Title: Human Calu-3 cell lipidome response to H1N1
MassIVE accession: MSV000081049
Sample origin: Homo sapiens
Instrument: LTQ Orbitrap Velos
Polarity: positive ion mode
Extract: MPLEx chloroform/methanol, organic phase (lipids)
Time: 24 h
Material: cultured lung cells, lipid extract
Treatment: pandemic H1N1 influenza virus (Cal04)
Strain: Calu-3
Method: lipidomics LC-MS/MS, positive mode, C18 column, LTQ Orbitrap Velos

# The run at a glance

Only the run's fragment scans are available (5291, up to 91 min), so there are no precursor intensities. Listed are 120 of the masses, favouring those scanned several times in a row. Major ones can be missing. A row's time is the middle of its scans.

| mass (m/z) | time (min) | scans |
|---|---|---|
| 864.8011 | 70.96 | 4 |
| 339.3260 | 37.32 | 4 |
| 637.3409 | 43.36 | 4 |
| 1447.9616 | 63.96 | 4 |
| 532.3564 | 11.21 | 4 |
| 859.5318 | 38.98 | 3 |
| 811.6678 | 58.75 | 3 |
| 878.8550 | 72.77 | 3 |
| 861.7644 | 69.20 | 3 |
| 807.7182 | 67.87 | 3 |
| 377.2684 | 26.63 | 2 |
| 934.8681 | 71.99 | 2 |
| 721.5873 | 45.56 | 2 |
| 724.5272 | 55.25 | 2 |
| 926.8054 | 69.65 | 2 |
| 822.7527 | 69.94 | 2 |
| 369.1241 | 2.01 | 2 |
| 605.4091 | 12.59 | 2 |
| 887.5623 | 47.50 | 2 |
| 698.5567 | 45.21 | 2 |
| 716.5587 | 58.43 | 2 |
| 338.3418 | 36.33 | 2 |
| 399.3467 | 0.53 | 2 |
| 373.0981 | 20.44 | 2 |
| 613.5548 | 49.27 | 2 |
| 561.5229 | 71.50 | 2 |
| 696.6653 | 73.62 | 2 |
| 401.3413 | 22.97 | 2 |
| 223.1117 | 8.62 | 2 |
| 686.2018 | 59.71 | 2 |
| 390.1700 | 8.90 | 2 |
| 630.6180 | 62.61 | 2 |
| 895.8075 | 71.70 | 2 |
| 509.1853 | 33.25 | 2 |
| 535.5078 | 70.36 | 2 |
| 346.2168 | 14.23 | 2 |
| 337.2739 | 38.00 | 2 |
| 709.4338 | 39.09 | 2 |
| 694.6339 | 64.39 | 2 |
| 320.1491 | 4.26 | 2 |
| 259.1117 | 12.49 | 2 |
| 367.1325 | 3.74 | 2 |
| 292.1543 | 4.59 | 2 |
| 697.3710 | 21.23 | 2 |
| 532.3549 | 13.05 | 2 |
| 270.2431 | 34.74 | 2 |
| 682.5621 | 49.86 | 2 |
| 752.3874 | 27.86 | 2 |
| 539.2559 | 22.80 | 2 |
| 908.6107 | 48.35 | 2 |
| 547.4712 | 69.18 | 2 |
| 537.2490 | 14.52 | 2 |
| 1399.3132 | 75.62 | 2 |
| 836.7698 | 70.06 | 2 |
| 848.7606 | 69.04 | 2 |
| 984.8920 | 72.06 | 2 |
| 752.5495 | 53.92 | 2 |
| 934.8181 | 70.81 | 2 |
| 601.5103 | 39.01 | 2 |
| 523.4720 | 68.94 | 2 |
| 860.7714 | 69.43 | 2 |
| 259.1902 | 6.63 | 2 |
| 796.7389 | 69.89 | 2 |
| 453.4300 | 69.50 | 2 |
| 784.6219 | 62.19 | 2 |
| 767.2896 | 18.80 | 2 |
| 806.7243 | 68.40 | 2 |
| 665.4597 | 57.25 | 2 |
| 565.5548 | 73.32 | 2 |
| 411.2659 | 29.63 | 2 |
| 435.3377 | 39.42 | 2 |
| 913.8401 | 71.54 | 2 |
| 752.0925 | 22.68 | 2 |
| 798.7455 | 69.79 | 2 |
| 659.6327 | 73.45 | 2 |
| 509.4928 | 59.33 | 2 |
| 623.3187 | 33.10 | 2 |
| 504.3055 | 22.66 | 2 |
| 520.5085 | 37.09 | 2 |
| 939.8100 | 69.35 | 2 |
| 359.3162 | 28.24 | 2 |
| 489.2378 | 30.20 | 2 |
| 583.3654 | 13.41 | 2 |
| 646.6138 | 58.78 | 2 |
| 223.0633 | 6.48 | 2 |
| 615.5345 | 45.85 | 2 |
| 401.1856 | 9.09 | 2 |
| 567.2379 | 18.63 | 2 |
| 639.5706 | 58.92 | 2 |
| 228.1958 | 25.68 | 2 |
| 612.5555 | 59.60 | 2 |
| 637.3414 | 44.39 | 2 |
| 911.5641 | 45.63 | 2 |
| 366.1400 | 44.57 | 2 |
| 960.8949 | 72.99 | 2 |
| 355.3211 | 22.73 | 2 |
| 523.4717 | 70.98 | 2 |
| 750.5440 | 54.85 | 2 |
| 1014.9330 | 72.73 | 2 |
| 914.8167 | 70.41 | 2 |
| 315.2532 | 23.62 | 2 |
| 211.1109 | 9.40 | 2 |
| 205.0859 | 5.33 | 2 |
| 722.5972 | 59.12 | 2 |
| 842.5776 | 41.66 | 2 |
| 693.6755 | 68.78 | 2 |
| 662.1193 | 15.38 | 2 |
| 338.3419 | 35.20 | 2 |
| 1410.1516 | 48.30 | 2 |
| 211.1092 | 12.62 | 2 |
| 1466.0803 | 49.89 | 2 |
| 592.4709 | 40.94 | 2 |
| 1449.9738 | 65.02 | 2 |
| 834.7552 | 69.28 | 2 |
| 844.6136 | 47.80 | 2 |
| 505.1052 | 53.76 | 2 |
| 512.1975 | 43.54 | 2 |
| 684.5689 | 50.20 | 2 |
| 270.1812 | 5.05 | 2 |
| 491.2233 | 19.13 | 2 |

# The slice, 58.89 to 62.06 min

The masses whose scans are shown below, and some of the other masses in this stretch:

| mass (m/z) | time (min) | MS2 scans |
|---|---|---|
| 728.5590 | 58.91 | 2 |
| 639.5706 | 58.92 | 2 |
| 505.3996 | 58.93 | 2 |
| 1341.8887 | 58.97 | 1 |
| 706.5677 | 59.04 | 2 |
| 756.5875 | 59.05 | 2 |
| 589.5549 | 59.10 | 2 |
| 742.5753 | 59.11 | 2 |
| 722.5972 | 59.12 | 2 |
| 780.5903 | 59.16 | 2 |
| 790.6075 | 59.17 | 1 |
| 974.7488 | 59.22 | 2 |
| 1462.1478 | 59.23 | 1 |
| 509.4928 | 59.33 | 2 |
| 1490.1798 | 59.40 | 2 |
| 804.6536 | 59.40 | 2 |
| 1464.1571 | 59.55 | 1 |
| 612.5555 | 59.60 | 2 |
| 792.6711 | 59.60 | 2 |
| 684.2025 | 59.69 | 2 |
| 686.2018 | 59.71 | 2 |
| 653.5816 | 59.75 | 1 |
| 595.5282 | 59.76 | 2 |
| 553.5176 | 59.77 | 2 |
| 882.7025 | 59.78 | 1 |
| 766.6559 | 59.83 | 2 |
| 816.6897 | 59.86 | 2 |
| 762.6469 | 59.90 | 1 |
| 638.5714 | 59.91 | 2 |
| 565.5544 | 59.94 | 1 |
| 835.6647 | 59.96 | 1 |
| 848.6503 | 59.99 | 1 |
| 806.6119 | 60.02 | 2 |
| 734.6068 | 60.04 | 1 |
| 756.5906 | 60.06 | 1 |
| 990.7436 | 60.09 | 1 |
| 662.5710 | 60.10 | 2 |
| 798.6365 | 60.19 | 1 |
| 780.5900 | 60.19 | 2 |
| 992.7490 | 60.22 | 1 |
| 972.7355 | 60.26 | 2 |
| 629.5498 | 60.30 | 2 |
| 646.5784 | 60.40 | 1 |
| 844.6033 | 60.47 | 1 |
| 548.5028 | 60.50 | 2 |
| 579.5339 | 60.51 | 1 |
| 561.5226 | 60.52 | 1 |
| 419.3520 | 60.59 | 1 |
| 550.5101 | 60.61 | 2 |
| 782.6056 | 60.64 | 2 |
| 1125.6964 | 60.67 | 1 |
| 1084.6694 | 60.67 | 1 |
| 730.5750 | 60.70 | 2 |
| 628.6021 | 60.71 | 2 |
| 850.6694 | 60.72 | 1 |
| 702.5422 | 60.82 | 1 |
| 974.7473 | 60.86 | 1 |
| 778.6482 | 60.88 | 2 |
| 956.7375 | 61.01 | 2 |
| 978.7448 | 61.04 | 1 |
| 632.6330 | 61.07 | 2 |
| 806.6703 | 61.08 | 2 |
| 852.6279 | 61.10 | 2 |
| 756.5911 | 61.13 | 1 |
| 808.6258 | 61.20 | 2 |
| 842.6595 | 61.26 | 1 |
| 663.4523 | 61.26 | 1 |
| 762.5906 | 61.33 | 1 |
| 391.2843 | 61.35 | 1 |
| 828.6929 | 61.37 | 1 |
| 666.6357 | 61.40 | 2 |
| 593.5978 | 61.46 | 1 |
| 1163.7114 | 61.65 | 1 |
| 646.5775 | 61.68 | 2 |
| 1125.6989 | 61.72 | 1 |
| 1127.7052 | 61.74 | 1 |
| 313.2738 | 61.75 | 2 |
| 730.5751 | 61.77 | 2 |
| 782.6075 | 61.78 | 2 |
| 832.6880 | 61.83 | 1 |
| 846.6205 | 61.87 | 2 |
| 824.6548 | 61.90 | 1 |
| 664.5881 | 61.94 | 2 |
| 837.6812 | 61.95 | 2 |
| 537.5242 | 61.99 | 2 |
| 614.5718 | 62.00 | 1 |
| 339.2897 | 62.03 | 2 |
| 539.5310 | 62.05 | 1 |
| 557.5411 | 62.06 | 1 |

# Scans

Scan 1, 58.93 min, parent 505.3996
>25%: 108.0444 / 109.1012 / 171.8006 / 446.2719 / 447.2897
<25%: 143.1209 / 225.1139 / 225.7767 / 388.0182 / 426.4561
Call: Small ions: 109.1012 C8H13+, 108.0444 C6H6NO+.

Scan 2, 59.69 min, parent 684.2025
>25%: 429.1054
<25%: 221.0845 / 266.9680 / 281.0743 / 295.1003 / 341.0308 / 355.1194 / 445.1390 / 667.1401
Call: Reads as siloxane background ion. A better scan would help confirm this.

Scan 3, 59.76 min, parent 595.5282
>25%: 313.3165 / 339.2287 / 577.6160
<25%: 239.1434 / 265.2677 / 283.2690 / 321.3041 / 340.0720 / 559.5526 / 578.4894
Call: The ion is C37H71O5+. A better scan would help confirm this. Much of the strong signal is not assigned to this ion.

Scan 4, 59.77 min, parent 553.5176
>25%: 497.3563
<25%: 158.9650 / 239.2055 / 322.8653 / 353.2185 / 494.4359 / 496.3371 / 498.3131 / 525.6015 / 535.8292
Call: Ion formula probably C35H69O4+. A better scan would help confirm this. Much of the strong signal is not assigned to this ion.

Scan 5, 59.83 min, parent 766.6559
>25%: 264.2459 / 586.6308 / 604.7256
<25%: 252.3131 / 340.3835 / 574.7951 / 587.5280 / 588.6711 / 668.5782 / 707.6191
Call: Likely formula C46H89NO8 ([M+H-H2O]+, ion C46H88NO7+). A better scan would help confirm this.
Peak assignments:
- m/z 586.6308 C41H80N+

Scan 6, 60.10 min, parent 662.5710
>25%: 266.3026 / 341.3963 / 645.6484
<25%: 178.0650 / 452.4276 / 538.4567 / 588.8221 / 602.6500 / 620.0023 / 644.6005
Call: Ion formula probably C41H76NO5+. A better scan would help confirm this.

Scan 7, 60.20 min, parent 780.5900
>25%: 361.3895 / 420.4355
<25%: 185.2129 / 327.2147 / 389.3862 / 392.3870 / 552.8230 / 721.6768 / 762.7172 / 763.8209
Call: Ion formula probably C45H83NO7P+. A better scan would help confirm this.

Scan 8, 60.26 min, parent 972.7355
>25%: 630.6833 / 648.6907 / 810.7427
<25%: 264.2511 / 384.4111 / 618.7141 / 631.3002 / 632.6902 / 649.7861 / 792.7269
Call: The ion is C54H102NO13+. A better scan would help confirm this.

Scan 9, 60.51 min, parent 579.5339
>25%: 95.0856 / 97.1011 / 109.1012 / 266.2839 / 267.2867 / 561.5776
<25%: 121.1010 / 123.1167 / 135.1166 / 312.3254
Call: Ion formula probably C37H71O4+. A better scan would help confirm this.

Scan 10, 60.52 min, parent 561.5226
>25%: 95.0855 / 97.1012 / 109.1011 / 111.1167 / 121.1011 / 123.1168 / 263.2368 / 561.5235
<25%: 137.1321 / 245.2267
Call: Formula candidates: C37H69O3+ 0.83. If C37H69O3+: fragments: 263.2368 C18H31O+, 245.2267 C18H29+, 137.1321 C10H17+, 123.1168 C9H15+, 121.1011 C9H13+, 111.1167 C8H15+, 109.1011 C8H13+, 97.1012 C7H13+, 95.0855 C7H11+.

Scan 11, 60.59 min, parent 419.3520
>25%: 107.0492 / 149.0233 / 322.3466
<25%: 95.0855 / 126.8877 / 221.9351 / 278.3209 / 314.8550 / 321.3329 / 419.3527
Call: Ion formula probably C27H47O3+. A better scan would help confirm this.
Peak assignments:
- m/z 419.3527 C27H47O3+ precursor
- m/z 107.0492 C7H7O+
- m/z 95.0855 C7H11+

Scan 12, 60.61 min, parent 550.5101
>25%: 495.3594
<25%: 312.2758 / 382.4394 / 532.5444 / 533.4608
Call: Ion formula probably C35H66NO3+. The selected precursor is its M+2 isotope peak.

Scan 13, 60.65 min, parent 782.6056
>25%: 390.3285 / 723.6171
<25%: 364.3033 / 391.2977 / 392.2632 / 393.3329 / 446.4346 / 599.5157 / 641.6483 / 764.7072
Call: Ion formula probably C45H85NO7P+.

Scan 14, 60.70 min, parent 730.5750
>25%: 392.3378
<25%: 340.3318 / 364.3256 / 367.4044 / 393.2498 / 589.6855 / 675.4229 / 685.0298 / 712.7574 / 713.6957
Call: Ion formula probably C41H81NO7P+.

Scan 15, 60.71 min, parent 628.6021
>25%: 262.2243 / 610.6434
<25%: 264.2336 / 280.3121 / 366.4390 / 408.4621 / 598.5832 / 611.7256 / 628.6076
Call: The ion is C42H78NO2+. A better scan would help confirm this. Much of the strong signal is not assigned to this ion.

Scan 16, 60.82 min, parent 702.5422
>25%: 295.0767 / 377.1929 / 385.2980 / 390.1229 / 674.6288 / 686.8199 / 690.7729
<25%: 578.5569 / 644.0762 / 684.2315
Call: Ion formula probably C39H77NO7P+. A better scan would help confirm this.

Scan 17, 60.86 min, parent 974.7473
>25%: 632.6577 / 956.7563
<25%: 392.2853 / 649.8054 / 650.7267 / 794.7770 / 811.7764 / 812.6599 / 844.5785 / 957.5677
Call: The ion is C54H104NO13+. A better scan would help confirm this. Much of the strong signal is not assigned to this ion.

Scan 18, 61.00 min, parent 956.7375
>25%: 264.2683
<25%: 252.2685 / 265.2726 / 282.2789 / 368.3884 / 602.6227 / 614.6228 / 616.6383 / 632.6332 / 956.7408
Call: Tentatively the lipid Hex2Cer 42:1;O2 (C54H103NO13, [M+H-H2O]+).
Peak assignments:
- m/z 956.7408 C54H102NO12+ precursor
- m/z 632.6332 C42H82NO2+
- m/z 616.6383 C42H82NO+
- m/z 282.2789 C18H36NO+
- m/z 264.2683 C18H34N+
- m/z 252.2685 C17H34N+

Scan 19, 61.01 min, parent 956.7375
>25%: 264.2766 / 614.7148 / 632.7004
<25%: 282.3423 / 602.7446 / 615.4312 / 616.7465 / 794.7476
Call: The ion is C54H102NO12+. A better scan would help confirm this.

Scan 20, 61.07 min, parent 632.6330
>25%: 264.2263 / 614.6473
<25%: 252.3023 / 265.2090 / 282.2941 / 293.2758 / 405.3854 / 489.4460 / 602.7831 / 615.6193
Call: The ion is C42H82NO2+. A better scan would help confirm this. Much of the strong signal is not assigned to this ion.

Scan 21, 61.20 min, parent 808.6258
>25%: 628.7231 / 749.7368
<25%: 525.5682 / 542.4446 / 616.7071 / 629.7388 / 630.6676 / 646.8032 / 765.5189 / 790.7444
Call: The ion is C47H87NO7P+. A better scan would help confirm this. Much of the strong signal is not assigned to this ion.

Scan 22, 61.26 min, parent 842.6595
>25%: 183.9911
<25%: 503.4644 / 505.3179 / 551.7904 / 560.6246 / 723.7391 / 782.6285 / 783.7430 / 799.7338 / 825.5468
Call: The ion is C48H93NO8P+. A better scan would help confirm this.
Peak assignments:
- m/z 503.4644 C30H63O5+
- m/z 183.9911 C7H5O4P+•

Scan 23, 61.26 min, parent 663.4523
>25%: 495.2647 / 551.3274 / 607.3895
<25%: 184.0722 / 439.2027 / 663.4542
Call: [M+H]+ of C42H63O4P, probably Tris(2,4-di-tert-butylphenyl)phosphate, CC(C)(C)c1ccc(OP(=O)(Oc2ccc(C(C)(C)C)cc2C(C)(C)C)Oc2ccc(C(C)(C)C)cc2C(C)(C)C)c(C(C)(C)C)c1.
Possible structures for C42H63O4P [M+H]+ (probability):
- Tris(2,4-di-tert-butylphenyl)phosphate, CC(C)(C)c1ccc(OP(=O)(Oc2ccc(C(C)(C)C)cc2C(C)(C)C)Oc2ccc(C(C)(C)C)cc2C(C)(C)C)c(C(C)(C)C)c1 0.80
- tris(3,5-ditert-butylphenyl) phosphate, CC(C)(C)c1cc(OP(=O)(Oc2cc(C(C)(C)C)cc(C(C)(C)C)c2)Oc2cc(C(C)(C)C)cc(C(C)(C)C)c2)cc(C(C)(C)C)c1 0.04
- not listed 0.16
Peak assignments:
- m/z 663.4542 C42H64O4P+ precursor
- m/z 607.3895 C38H56O4P+ (C4H8 lost)
- m/z 551.3274 C34H48O4P+
- m/z 495.2647 C30H40O4P+
- m/z 439.2027 C26H32O4P+

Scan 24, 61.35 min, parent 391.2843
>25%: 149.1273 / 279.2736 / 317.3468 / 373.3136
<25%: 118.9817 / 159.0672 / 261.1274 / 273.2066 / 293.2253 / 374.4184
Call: Ion formula probably C24H39O4+. Much of the strong signal is not assigned to this ion.

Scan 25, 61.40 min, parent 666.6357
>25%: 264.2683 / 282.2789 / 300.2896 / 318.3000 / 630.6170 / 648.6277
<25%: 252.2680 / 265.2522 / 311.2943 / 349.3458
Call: Tentatively the lipid Cer 42:1;O3 (C42H83NO4, [M+H]+).
Peak assignments:
- m/z 648.6277 C42H82NO3+ (H2O lost)
- m/z 630.6170 C42H80NO2+ (2 H2O lost)
- m/z 349.3458 C24H45O+
- m/z 318.3000 C18H40NO3+
- m/z 311.2943 C20H39O2+
- m/z 300.2896 C18H38NO2+
- m/z 282.2789 C18H36NO+
- m/z 265.2522 C18H33O+
- m/z 264.2683 C18H34N+
- m/z 252.2680 C17H34N+

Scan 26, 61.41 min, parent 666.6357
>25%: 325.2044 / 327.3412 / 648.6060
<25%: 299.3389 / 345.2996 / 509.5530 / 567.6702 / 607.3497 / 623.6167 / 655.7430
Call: The ion is C42H84NO4+. A better scan would help confirm this.

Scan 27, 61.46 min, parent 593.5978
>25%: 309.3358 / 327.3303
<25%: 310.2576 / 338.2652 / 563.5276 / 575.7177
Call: Ion formula probably C38H77N2O2+. A better scan would help confirm this. Much of the strong signal is not assigned to this ion.

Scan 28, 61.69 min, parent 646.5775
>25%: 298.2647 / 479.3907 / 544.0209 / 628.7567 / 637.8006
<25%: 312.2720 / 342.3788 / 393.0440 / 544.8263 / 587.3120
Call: Ion formula probably C41H76NO4+. This ion alone may not settle the call.

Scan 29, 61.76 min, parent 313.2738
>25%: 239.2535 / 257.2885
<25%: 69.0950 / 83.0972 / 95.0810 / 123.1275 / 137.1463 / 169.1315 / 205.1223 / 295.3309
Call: The ion is C19H37O3+. A better scan would help confirm this. Much of the strong signal is not assigned to this ion.

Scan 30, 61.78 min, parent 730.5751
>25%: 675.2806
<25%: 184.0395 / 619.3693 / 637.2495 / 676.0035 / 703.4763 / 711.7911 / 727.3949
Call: The ion is C41H81NO7P+. A better scan would help confirm this. Much of the strong signal is not assigned to this ion.

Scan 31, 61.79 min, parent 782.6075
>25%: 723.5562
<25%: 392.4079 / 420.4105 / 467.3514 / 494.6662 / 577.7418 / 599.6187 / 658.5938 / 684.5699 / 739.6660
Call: Ion formula probably C45H85NO7P+. A better scan would help confirm this.
Peak assignments:
- m/z 723.5562 C42H78NO6P+•

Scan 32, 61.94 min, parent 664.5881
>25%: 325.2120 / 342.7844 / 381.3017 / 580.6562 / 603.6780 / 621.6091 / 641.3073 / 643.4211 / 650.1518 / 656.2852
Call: Ion formula probably C41H78NO5+.

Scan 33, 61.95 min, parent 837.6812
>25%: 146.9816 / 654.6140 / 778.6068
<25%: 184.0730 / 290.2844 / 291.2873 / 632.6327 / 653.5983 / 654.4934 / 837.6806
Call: Probably SM 42:1;O2, C47H95N2O6P, as [M+Na]+.
Peak assignments:
- m/z 837.6806 C47H95N2NaO6P+ precursor
- m/z 778.6068 C44H86NNaO6P+ (C3H9N lost)
- m/z 654.6140 C42H81NNaO2+
- m/z 146.9816 C2H5NaO4P+

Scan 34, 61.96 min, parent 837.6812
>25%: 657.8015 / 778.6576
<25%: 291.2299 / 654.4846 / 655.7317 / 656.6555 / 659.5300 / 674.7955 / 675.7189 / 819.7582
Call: Probably SM 42:1;O2, C47H95N2O6P, as [M+Na]+. A better scan would help confirm this.
Peak assignments:
- m/z 654.4846 C35H70NNaO6P+

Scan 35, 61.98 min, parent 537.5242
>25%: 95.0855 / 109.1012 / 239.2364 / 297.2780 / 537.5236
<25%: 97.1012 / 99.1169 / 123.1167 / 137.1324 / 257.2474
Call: Formula candidates: C35H69O3+ 0.82. Top candidate: [M+H]+ of C35H68O3. If C35H69O3+: fragments: 297.2780 C19H37O2+, 257.2474 C16H33O2+, 239.2364 C16H31O+, 137.1324 C10H17+, 123.1167 C9H15+, 109.1012 C8H13+, 99.1169 C7H15+, 97.1012 C7H13+, 95.0855 C7H11+.

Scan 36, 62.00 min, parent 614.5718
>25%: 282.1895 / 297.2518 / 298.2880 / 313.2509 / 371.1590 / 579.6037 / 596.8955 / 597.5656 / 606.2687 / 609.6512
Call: Ion formula probably C37H76NO5+. Much of the strong signal is not assigned to this ion.

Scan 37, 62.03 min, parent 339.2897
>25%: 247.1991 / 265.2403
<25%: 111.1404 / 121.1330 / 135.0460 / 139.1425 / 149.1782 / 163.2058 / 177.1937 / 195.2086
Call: The ion is C21H39O3+. A better scan would help confirm this.

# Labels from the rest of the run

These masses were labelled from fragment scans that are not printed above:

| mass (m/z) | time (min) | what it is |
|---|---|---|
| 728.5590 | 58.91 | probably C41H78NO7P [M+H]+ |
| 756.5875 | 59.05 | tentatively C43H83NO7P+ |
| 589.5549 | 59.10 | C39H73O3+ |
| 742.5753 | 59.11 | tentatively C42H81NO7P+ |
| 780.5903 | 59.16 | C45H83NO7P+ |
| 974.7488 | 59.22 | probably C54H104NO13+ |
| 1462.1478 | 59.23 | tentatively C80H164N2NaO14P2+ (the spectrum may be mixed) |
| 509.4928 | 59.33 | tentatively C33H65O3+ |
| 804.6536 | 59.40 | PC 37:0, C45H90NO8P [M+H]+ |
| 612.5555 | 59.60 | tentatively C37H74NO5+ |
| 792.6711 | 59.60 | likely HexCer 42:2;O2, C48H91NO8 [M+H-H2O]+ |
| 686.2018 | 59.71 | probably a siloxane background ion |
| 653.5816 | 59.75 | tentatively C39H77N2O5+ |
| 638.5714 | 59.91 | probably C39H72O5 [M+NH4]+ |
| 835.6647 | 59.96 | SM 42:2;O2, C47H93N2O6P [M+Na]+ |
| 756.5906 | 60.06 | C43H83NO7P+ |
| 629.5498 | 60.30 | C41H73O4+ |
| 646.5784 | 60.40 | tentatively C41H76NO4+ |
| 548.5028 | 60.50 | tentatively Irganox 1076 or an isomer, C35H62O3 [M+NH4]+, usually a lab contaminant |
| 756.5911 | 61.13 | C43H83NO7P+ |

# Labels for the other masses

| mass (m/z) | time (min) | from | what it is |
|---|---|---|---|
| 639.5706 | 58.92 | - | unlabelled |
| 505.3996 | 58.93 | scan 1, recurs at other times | unlabelled (perhaps background, or a peak's tail) |
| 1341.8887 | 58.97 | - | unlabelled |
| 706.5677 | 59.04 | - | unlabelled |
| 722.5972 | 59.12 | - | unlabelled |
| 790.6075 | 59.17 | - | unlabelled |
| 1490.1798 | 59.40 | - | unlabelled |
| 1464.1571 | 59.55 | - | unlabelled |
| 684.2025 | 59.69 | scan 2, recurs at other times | probably a siloxane background ion (perhaps background, or a peak's tail) |
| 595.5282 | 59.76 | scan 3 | probably C37H71O5+ (the spectrum may be mixed) |
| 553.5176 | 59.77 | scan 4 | tentatively C35H69O4+ (the spectrum may be mixed) |
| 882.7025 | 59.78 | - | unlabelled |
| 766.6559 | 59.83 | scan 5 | probably C46H89NO8 [M+H-H2O]+ |
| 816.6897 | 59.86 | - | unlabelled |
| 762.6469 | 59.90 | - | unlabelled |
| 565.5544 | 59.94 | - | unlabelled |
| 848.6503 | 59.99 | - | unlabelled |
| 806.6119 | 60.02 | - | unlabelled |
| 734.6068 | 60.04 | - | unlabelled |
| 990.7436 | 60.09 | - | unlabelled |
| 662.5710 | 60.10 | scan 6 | tentatively C41H76NO5+ |
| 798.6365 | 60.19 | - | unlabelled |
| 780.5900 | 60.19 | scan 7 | tentatively C45H83NO7P+ |
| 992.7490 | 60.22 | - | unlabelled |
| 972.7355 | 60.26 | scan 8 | probably C54H102NO13+ |
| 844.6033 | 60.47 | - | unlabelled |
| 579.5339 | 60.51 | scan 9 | tentatively C37H71O4+ |
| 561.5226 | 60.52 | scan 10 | unlabelled |
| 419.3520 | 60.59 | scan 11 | tentatively C27H47O3+ |
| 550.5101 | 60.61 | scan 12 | perhaps an isotope peak of C35H66NO3+ |
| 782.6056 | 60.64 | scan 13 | tentatively C45H85NO7P+ |
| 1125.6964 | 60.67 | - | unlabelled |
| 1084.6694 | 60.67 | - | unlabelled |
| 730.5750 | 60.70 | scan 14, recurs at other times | tentatively C41H81NO7P+ (perhaps background, or a peak's tail) |
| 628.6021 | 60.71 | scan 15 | probably C42H78NO2+ (the spectrum may be mixed) |
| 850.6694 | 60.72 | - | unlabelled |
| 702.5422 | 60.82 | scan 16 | tentatively C39H77NO7P+ |
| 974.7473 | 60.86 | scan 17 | probably C54H104NO13+ (the spectrum may be mixed) |
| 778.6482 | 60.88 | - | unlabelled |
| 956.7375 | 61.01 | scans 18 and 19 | tentatively Hex2Cer 42:1;O2, C54H103NO13 [M+H-H2O]+ |
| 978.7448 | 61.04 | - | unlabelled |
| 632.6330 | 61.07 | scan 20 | probably C42H82NO2+ (the spectrum may be mixed) |
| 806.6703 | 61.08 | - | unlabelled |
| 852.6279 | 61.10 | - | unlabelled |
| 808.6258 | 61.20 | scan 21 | probably C47H87NO7P+ (the spectrum may be mixed) |
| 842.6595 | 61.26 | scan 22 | probably C48H93NO8P+ |
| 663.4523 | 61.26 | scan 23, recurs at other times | likely Tris(2,4-di-tert-butylphenyl)phosphate, C42H63O4P [M+H]+, usually a lab contaminant (perhaps background, or a peak's tail) |
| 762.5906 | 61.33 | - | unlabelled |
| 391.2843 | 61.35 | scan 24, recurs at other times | tentatively C24H39O4+ (the spectrum may be mixed) (perhaps background, or a peak's tail) |
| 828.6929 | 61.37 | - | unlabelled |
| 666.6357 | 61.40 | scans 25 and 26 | tentatively Cer 42:1;O3, C42H83NO4 [M+H]+ |
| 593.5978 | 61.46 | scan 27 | tentatively C38H77N2O2+ (the spectrum may be mixed) |
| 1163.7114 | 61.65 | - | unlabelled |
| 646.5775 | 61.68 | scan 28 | tentatively C41H76NO4+ |
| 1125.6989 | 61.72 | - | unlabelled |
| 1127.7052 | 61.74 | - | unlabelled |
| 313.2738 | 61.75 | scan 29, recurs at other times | probably C19H37O3+ (the spectrum may be mixed) (perhaps background, or a peak's tail) |
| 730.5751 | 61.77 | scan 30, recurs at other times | probably C41H81NO7P+ (the spectrum may be mixed) (perhaps background, or a peak's tail) |
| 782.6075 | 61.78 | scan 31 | tentatively C45H85NO7P+ |
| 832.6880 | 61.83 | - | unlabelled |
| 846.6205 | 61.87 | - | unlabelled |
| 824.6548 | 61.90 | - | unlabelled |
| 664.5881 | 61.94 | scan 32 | tentatively C41H78NO5+ |
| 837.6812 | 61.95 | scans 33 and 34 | likely SM 42:1;O2, C47H95N2O6P [M+Na]+ |
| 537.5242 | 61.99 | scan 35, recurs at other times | unlabelled (perhaps background, or a peak's tail) |
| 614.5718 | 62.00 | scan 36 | tentatively C37H76NO5+ (the spectrum may be mixed) |
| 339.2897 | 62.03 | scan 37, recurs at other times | probably C21H39O3+ (perhaps background, or a peak's tail) |
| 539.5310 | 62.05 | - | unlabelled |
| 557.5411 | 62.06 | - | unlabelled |